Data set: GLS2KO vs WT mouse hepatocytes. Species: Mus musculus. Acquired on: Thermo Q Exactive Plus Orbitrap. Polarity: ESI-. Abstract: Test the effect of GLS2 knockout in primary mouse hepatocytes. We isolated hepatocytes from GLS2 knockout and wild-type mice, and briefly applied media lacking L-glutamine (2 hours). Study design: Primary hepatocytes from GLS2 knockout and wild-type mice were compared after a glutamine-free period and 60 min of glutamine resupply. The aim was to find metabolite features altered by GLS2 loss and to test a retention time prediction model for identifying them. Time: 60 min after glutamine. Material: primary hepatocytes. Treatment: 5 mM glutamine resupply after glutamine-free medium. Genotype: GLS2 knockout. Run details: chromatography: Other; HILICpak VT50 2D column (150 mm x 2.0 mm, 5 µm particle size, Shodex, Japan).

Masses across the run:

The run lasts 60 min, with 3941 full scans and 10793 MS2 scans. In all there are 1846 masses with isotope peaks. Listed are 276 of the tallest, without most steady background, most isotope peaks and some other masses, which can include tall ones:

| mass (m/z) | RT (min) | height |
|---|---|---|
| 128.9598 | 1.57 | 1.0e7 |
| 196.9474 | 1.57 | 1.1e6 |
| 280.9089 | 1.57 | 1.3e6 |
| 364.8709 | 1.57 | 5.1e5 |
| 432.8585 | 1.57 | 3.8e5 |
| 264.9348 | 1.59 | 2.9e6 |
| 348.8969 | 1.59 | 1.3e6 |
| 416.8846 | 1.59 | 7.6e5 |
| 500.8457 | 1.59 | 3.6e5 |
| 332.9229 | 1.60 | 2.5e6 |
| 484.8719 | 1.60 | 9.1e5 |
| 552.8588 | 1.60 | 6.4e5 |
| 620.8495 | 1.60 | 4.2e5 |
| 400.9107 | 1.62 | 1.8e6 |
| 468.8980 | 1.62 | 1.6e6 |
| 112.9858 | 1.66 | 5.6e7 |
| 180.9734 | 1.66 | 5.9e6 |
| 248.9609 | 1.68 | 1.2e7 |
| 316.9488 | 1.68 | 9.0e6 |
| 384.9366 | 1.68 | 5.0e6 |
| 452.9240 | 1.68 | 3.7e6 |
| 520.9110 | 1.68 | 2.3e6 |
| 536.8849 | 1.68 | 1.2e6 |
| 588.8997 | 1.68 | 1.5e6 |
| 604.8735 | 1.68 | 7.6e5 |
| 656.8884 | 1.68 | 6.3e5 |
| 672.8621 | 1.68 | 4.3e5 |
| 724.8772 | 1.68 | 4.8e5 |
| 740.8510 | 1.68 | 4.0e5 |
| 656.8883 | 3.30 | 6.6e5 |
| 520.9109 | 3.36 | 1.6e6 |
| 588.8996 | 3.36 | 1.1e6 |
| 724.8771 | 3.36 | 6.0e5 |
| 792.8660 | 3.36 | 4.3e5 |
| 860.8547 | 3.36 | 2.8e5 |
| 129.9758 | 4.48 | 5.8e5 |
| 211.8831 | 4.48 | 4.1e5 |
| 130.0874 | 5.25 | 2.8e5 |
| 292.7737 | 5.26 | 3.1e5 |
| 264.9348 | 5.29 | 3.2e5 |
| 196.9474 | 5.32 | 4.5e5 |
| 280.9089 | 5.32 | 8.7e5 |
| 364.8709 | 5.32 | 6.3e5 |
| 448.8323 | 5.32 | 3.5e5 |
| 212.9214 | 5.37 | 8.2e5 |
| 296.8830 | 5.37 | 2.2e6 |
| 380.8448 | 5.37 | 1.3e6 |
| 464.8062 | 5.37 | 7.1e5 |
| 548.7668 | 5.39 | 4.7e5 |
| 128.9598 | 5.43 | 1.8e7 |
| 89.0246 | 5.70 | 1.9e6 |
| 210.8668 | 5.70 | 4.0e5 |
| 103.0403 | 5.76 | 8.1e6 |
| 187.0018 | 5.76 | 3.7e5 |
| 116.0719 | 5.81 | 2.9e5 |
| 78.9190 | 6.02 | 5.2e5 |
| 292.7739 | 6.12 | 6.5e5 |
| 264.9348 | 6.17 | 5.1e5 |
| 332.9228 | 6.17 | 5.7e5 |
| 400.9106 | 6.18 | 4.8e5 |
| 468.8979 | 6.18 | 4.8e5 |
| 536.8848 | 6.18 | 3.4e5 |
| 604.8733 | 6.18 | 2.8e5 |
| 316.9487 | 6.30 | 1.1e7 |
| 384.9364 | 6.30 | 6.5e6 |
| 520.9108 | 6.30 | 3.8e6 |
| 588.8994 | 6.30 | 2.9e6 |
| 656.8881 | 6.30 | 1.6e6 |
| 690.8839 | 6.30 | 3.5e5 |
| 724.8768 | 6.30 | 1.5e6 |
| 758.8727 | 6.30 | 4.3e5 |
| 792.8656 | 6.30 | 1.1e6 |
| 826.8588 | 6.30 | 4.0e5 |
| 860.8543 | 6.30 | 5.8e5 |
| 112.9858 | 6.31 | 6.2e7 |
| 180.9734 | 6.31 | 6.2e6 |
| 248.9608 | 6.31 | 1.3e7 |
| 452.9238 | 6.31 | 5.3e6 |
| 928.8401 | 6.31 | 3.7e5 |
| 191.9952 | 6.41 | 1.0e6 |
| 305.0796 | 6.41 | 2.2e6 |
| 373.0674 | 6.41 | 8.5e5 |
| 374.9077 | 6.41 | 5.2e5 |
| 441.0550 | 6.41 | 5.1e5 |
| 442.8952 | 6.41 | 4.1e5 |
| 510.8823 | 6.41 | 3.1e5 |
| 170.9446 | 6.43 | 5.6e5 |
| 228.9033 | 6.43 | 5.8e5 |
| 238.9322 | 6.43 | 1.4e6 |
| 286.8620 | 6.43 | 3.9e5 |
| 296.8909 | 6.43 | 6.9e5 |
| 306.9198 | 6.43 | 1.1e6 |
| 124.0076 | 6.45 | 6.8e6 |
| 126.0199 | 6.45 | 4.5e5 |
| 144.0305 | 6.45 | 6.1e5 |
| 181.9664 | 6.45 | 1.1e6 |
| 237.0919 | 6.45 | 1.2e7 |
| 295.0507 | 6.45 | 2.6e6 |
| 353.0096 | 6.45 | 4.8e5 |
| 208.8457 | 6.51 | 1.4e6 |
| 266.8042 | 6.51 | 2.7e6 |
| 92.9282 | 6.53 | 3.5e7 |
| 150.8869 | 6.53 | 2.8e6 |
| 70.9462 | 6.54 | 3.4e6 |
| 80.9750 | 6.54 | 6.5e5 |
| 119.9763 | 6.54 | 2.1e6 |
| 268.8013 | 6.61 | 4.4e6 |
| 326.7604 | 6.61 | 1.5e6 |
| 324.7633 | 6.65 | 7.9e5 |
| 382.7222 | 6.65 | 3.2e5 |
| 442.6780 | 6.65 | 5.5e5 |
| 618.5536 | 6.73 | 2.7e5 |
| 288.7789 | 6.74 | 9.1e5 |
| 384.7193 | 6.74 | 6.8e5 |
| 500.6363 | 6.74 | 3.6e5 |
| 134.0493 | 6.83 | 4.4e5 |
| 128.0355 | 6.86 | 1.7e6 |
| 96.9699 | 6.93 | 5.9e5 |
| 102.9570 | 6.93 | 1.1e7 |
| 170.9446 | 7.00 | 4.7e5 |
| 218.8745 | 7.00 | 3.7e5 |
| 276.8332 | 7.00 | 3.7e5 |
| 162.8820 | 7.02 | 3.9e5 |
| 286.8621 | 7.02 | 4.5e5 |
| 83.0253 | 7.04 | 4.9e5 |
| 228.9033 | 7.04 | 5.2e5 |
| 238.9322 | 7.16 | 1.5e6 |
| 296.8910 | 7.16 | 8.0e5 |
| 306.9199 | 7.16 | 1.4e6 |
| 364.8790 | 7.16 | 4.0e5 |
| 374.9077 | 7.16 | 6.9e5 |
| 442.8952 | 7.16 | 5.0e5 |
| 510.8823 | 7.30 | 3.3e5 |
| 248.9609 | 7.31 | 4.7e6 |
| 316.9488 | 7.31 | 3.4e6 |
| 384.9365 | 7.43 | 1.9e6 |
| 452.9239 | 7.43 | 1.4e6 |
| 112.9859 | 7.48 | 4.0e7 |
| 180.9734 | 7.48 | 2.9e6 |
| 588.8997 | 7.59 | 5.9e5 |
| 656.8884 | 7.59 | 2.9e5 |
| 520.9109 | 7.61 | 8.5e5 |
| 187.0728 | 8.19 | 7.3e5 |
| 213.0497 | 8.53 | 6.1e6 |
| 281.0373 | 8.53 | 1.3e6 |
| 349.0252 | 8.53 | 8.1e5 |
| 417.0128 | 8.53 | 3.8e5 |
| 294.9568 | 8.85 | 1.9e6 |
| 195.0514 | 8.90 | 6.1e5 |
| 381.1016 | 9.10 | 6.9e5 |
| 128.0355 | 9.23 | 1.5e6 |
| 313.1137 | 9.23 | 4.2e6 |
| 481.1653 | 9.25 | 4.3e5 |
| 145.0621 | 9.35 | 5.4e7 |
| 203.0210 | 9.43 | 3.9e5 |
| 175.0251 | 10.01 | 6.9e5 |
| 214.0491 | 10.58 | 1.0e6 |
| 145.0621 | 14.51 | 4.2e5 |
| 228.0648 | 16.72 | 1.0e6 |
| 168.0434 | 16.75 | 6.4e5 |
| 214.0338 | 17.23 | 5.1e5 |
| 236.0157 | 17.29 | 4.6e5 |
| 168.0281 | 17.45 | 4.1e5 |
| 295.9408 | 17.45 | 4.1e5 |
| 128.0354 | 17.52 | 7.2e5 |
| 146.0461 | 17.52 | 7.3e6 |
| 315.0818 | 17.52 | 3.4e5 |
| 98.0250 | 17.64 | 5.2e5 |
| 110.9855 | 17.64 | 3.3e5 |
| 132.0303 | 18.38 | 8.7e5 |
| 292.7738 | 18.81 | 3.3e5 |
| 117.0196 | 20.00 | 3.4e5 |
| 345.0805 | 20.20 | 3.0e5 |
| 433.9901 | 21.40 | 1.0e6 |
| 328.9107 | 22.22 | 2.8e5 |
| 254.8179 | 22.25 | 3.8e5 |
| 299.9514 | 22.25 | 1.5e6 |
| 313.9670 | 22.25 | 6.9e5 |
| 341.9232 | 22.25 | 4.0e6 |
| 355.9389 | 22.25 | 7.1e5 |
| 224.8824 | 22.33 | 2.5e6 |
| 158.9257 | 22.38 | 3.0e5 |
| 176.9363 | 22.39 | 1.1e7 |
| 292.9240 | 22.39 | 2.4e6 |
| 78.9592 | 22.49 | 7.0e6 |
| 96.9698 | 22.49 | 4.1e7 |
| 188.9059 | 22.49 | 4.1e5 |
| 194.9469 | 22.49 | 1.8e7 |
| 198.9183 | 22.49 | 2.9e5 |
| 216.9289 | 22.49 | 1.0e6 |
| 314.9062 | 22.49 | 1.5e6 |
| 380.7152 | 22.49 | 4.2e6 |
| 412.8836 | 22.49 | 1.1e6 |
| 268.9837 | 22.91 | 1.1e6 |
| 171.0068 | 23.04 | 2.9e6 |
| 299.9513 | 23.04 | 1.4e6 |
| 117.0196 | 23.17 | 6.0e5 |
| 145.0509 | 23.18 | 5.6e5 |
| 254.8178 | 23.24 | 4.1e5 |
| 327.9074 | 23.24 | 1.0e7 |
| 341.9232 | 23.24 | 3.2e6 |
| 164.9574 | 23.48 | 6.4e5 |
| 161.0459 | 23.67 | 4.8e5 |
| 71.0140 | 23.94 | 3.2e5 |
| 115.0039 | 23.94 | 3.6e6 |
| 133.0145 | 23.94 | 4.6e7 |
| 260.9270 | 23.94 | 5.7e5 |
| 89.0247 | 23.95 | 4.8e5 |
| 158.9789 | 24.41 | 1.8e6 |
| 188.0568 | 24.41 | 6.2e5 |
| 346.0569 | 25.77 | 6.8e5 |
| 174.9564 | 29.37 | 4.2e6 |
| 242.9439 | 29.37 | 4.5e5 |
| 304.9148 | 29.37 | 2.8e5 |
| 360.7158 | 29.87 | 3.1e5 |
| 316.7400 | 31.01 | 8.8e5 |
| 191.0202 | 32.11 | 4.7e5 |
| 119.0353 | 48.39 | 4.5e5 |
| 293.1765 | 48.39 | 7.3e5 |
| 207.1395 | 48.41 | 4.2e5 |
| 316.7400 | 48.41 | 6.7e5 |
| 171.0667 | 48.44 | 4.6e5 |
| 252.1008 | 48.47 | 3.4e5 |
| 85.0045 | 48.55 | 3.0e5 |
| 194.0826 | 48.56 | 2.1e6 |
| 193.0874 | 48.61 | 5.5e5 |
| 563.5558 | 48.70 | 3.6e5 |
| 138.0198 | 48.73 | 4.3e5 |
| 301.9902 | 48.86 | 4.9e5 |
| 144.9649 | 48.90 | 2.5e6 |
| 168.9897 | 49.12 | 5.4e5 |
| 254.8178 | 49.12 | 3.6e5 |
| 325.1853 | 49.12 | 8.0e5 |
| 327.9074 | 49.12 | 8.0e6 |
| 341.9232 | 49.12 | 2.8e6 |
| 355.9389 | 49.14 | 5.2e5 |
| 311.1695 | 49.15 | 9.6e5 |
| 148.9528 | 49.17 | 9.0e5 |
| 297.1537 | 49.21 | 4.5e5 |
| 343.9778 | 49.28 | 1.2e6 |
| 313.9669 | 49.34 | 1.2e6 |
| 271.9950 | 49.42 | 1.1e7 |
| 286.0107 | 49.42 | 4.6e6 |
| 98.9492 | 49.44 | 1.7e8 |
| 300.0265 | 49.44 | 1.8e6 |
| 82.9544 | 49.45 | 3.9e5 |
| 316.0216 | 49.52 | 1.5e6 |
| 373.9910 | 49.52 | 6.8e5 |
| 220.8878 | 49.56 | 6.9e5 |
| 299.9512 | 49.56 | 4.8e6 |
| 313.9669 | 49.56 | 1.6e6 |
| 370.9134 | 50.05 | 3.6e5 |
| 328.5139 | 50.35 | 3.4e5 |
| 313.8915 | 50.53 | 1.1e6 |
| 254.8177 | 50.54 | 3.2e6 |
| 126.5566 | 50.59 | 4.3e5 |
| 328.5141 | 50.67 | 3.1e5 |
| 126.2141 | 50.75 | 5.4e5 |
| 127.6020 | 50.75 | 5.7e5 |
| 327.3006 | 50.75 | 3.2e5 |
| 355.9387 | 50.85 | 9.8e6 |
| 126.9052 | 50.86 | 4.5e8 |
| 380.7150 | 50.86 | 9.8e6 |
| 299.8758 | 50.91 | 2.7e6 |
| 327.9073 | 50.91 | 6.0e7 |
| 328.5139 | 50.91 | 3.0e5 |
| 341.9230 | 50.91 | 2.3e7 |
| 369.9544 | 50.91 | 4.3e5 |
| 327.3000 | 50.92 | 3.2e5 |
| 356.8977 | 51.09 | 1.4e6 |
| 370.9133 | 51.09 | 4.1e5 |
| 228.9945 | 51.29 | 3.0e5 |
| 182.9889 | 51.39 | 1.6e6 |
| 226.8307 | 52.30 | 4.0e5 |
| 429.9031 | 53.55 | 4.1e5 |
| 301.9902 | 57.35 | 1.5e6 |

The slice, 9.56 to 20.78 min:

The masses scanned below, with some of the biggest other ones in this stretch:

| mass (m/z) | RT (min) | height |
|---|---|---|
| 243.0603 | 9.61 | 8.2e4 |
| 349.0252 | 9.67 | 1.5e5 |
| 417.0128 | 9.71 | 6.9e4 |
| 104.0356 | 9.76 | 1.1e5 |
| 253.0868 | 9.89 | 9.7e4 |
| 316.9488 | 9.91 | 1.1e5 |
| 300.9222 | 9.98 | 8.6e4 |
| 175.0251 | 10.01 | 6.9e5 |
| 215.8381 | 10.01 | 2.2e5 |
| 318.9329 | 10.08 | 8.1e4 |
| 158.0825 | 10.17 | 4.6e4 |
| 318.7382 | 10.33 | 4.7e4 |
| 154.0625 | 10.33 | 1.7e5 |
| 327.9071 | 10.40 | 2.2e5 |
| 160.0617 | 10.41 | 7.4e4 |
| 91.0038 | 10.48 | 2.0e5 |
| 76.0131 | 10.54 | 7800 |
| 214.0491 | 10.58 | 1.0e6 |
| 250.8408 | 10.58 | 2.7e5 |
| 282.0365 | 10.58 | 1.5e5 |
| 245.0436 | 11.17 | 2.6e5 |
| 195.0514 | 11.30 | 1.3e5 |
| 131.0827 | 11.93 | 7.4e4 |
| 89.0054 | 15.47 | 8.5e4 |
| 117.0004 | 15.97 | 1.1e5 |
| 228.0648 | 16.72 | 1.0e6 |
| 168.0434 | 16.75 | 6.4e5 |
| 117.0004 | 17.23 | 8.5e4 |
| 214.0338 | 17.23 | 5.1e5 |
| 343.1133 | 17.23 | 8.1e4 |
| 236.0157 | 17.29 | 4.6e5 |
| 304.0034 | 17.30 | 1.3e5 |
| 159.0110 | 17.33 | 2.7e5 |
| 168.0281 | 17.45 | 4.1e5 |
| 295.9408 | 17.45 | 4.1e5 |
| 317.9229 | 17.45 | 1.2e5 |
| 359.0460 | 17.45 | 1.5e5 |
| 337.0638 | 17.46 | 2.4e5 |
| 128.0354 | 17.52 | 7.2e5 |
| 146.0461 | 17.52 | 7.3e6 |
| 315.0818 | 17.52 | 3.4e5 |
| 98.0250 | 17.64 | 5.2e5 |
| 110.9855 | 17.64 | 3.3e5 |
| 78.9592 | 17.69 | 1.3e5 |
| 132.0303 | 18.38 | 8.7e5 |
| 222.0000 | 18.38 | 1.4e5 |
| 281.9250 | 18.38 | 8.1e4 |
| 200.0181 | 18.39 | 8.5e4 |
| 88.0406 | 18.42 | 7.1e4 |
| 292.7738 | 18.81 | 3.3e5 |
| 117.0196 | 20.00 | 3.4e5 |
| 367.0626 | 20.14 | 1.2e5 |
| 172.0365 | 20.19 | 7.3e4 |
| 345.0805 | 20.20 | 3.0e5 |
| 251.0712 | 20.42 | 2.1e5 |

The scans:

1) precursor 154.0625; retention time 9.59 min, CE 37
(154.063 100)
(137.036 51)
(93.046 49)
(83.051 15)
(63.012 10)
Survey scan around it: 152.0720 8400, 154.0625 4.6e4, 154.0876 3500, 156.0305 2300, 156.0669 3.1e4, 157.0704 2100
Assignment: Composition C6H8N3O2-; not identified further. Confidence 1.00. Class: Carboxylic acids and derivatives.

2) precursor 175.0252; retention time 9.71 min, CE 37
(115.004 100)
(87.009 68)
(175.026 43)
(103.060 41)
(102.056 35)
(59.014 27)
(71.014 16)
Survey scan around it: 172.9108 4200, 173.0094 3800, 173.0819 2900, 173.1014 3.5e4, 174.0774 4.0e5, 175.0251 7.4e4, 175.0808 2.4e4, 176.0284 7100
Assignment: Composition C6H7O6-; not identified further. Confidence 1.00.

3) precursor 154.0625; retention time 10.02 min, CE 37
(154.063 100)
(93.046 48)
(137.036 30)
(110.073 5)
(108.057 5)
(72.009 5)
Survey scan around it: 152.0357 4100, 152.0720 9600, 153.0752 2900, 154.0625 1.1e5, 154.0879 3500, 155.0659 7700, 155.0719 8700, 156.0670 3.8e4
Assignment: Composition C6H8N3O2-; not identified further. Confidence 1.00. Class: Carboxylic acids and derivatives.

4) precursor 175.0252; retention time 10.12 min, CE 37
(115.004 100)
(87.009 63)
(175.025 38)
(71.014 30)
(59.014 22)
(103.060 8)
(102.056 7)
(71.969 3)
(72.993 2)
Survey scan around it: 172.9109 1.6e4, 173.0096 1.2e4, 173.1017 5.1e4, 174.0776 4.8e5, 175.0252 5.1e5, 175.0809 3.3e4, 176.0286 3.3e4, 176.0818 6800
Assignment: [M-H]- of Ascorbic acid (C6H8O6); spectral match. O=C1OC(C(O)CO)C(O)=C1O Could also be OCC(O)c1oc(O)c(O)c1O. Compound class: Organoheterocyclic compounds / Dihydrofurans.

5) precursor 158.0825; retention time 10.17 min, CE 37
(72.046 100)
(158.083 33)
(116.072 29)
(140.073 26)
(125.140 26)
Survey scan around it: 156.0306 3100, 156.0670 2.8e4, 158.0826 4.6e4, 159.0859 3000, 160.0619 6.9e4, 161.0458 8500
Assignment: Likely formula C7H13NO3 ([M-H]-, ion C7H12NO3-). Confidence 0.96.

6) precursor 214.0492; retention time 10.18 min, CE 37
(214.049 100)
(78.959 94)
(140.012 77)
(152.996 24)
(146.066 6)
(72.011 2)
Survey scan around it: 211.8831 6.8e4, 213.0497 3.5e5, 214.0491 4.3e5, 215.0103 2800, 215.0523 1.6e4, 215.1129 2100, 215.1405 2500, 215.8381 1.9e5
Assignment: Composition C5H13NO6P-; not identified further. Confidence 1.00. Class: Glycerophospholipids.

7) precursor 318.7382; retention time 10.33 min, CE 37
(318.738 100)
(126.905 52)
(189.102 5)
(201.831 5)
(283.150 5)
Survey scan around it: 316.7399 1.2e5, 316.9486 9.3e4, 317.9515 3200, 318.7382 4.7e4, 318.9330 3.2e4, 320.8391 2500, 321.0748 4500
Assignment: Likely inorganic or metal-containing ion. Confidence 0.65.

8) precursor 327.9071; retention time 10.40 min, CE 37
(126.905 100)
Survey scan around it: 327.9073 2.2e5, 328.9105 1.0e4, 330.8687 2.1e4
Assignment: Likely inorganic or metal-containing ion. Confidence 0.65.

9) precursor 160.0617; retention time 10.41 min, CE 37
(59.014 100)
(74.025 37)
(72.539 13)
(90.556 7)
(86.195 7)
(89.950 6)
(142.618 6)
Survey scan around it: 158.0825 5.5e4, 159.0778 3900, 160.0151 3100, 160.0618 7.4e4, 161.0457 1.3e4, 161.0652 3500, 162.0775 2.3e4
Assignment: Composition C6H10NO4-; not identified further. Confidence 0.99.

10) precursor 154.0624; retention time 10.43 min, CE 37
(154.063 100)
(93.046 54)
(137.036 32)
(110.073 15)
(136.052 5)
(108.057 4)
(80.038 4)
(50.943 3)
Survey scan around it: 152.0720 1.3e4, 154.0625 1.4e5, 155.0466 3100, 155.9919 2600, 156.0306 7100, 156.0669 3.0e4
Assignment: histidine, C6H9N3O2, [M-H]-, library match (level 2). SMILES NC(Cc1cnc[nH]1)C(=O)O No standard was run, so an isomer is possible. Belongs to Organic acids and derivatives / Carboxylic acids and derivatives.

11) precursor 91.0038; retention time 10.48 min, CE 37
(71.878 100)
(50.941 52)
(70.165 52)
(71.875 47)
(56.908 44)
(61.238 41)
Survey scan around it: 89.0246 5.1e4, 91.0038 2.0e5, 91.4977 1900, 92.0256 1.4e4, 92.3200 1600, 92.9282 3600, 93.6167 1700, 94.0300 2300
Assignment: Ion formula probably C2H3O4-. Much of the strong signal is not assigned to this ion.

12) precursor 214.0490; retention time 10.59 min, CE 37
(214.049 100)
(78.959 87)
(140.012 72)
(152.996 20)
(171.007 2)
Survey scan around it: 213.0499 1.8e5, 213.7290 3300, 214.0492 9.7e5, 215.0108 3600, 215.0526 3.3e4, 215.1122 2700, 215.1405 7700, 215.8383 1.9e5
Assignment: Composition C5H13NO6P-; not identified further. Confidence 1.00. Class: Glycerophospholipids.

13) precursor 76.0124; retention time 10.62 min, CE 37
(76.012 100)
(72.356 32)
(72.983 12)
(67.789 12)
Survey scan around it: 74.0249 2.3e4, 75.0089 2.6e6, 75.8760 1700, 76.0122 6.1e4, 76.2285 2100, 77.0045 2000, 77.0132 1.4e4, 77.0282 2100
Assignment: Composition C2H3O3-; not identified further. The selected precursor is its M+1 isotope peak.

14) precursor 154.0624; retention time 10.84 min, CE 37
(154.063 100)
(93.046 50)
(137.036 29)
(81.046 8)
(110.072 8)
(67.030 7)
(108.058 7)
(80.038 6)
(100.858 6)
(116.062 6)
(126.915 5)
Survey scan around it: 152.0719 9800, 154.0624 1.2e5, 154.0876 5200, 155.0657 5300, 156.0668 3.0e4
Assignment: Neutral formula C6H9N3O2 ([M-H]-); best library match histidine, SMILES NC(Cc1cnc[nH]1)C(=O)O. (Organic acids and derivatives > Carboxylic acids and derivatives)

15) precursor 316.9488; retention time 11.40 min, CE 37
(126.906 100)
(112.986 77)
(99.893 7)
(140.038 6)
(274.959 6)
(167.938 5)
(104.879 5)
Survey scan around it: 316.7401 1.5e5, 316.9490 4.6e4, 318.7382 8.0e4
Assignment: Likely inorganic or metal-containing ion. Confidence 0.65. The spectrum may be mixed.

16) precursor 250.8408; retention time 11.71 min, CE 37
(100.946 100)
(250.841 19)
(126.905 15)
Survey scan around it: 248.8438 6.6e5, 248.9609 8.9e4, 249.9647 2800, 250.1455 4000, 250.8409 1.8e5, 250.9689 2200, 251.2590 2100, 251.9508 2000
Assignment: Likely inorganic or metal-containing ion. Confidence 0.65.

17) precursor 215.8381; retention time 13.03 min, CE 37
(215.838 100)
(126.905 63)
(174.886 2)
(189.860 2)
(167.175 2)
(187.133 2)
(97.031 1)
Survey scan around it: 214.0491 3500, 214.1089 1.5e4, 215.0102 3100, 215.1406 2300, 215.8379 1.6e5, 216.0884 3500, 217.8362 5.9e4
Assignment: Likely inorganic or metal-containing ion. Confidence 0.65.

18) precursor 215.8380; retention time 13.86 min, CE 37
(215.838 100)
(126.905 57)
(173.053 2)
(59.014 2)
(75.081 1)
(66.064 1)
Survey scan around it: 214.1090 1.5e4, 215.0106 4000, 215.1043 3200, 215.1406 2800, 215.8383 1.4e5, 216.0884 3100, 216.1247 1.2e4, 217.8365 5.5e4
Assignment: Likely inorganic or metal-containing ion. Confidence 0.65.

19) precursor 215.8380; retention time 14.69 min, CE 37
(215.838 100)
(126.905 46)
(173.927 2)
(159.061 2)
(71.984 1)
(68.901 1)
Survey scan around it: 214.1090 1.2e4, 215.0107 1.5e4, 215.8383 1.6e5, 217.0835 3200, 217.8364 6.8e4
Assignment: Likely inorganic or metal-containing ion. Confidence 0.65.

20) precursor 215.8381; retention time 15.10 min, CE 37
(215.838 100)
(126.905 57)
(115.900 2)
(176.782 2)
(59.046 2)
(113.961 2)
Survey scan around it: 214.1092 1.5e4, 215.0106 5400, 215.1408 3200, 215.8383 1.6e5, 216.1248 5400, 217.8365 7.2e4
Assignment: Likely inorganic or metal-containing ion. Confidence 0.65.

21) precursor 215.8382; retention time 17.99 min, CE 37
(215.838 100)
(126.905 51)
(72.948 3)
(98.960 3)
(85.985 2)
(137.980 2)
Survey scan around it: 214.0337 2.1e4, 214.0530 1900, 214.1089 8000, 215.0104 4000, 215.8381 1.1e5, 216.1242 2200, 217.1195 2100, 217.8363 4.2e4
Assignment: Likely inorganic or metal-containing ion. Confidence 0.65.

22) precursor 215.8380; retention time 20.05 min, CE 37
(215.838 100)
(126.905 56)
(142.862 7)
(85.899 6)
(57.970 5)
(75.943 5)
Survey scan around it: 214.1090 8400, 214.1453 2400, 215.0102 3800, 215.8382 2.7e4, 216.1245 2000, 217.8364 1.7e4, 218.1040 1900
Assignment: Likely inorganic or metal-containing ion. Confidence 0.65.

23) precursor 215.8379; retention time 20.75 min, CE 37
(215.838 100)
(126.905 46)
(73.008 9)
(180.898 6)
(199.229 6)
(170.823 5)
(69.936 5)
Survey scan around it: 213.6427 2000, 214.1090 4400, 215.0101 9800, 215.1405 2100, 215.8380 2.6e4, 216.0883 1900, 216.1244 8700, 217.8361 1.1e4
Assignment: Likely inorganic or metal-containing ion. Confidence 0.65.

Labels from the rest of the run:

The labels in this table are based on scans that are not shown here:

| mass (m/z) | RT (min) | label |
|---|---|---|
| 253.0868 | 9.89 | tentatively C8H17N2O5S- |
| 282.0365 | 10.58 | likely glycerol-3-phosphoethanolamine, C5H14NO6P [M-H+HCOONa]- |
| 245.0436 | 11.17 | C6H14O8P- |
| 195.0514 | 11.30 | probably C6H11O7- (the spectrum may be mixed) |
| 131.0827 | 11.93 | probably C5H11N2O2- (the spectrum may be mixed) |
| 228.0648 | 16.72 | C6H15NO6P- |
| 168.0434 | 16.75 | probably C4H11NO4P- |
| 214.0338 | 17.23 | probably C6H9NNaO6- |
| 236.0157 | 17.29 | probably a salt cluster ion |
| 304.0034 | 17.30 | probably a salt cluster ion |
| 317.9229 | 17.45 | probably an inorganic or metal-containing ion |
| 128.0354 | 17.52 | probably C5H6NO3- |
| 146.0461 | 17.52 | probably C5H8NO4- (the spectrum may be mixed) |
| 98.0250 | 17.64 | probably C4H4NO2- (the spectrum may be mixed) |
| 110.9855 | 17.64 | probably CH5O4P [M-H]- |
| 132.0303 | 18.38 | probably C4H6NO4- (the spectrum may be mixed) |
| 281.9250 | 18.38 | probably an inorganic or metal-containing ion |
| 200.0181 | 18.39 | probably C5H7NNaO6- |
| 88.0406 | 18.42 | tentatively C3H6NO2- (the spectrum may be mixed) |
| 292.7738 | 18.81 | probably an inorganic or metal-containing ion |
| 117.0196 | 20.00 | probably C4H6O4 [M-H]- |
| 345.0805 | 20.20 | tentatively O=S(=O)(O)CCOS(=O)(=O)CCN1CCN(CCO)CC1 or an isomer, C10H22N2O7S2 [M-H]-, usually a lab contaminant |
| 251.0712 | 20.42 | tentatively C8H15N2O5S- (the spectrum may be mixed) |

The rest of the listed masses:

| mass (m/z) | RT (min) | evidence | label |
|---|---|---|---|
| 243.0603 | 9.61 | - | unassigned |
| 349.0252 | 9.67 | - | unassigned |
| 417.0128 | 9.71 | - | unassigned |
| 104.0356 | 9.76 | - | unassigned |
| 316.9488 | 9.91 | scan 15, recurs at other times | probably an inorganic or metal-containing ion (perhaps background, or a peak's tail) |
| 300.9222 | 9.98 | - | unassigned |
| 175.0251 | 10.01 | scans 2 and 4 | putatively Ascorbic acid or an isomer, C6H8O6 [M-H]- |
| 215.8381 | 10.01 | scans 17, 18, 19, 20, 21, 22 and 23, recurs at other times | probably an inorganic or metal-containing ion (perhaps background, or a peak's tail) |
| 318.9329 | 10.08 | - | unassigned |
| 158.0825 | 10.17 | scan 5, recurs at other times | probably C7H13NO3 [M-H]- (perhaps background, or a peak's tail) |
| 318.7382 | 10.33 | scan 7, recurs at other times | probably an inorganic or metal-containing ion (perhaps background, or a peak's tail) |
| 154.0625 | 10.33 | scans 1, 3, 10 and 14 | putatively histidine, C6H9N3O2 [M-H]- |
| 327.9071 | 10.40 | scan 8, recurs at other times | probably an inorganic or metal-containing ion (perhaps background, or a peak's tail) |
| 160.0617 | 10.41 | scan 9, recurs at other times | C6H10NO4- (perhaps background, or a peak's tail) |
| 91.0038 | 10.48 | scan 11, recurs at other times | tentatively C2H3O4- (the spectrum may be mixed) (perhaps background, or a peak's tail) |
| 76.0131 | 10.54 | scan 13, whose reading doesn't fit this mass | unassigned |
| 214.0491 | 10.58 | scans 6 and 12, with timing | probably [M-H]- of the molecule that gives 282.0365 (likely glycerol-3-phosphoethanolamine) |
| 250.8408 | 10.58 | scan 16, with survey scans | probably an isotope peak of 248.8438 |
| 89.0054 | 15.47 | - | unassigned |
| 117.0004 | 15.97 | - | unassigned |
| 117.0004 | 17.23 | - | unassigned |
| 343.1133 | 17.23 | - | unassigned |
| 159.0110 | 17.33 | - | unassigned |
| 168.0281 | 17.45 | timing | probably [M+Na-2H]- of the molecule that gives 146.0461 (C5H9NO4) |
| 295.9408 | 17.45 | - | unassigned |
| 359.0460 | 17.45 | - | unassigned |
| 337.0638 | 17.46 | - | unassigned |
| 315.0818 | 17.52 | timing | probably [2M+Na-2H]- of the molecule that gives 146.0461 (C5H9NO4) |
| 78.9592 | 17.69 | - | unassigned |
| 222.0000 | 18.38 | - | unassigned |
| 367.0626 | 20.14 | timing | probably [M+Na-2H]- of the molecule that gives 345.0805 (tentatively O=S(=O)(O)CCOS(=O)(=O)CCN1CCN(CCO)CC1 or an isomer), usually a lab contaminant |
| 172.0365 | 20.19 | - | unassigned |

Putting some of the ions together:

- At 10.58 min, 2 masses probably come from one molecule, likely glycerol-3-phosphoethanolamine (C5H14NO6P): 282.0365 [M-H+HCOONa]- and 214.0491 [M-H]-.
- At 17.52 min, 3 masses probably come from one molecule, C5H9NO4: 146.0461 [M-H]-, 168.0281 [M+Na-2H]- and 315.0818 [2M+Na-2H]-.
- At 20.20 min, 2 masses probably come from one molecule, tentatively O=S(=O)(O)CCOS(=O)(=O)CCN1CCN(CCO)CC1 or an isomer (C10H22N2O7S2), usually a lab contaminant: 345.0805 [M-H]- and 367.0626 [M+Na-2H]-.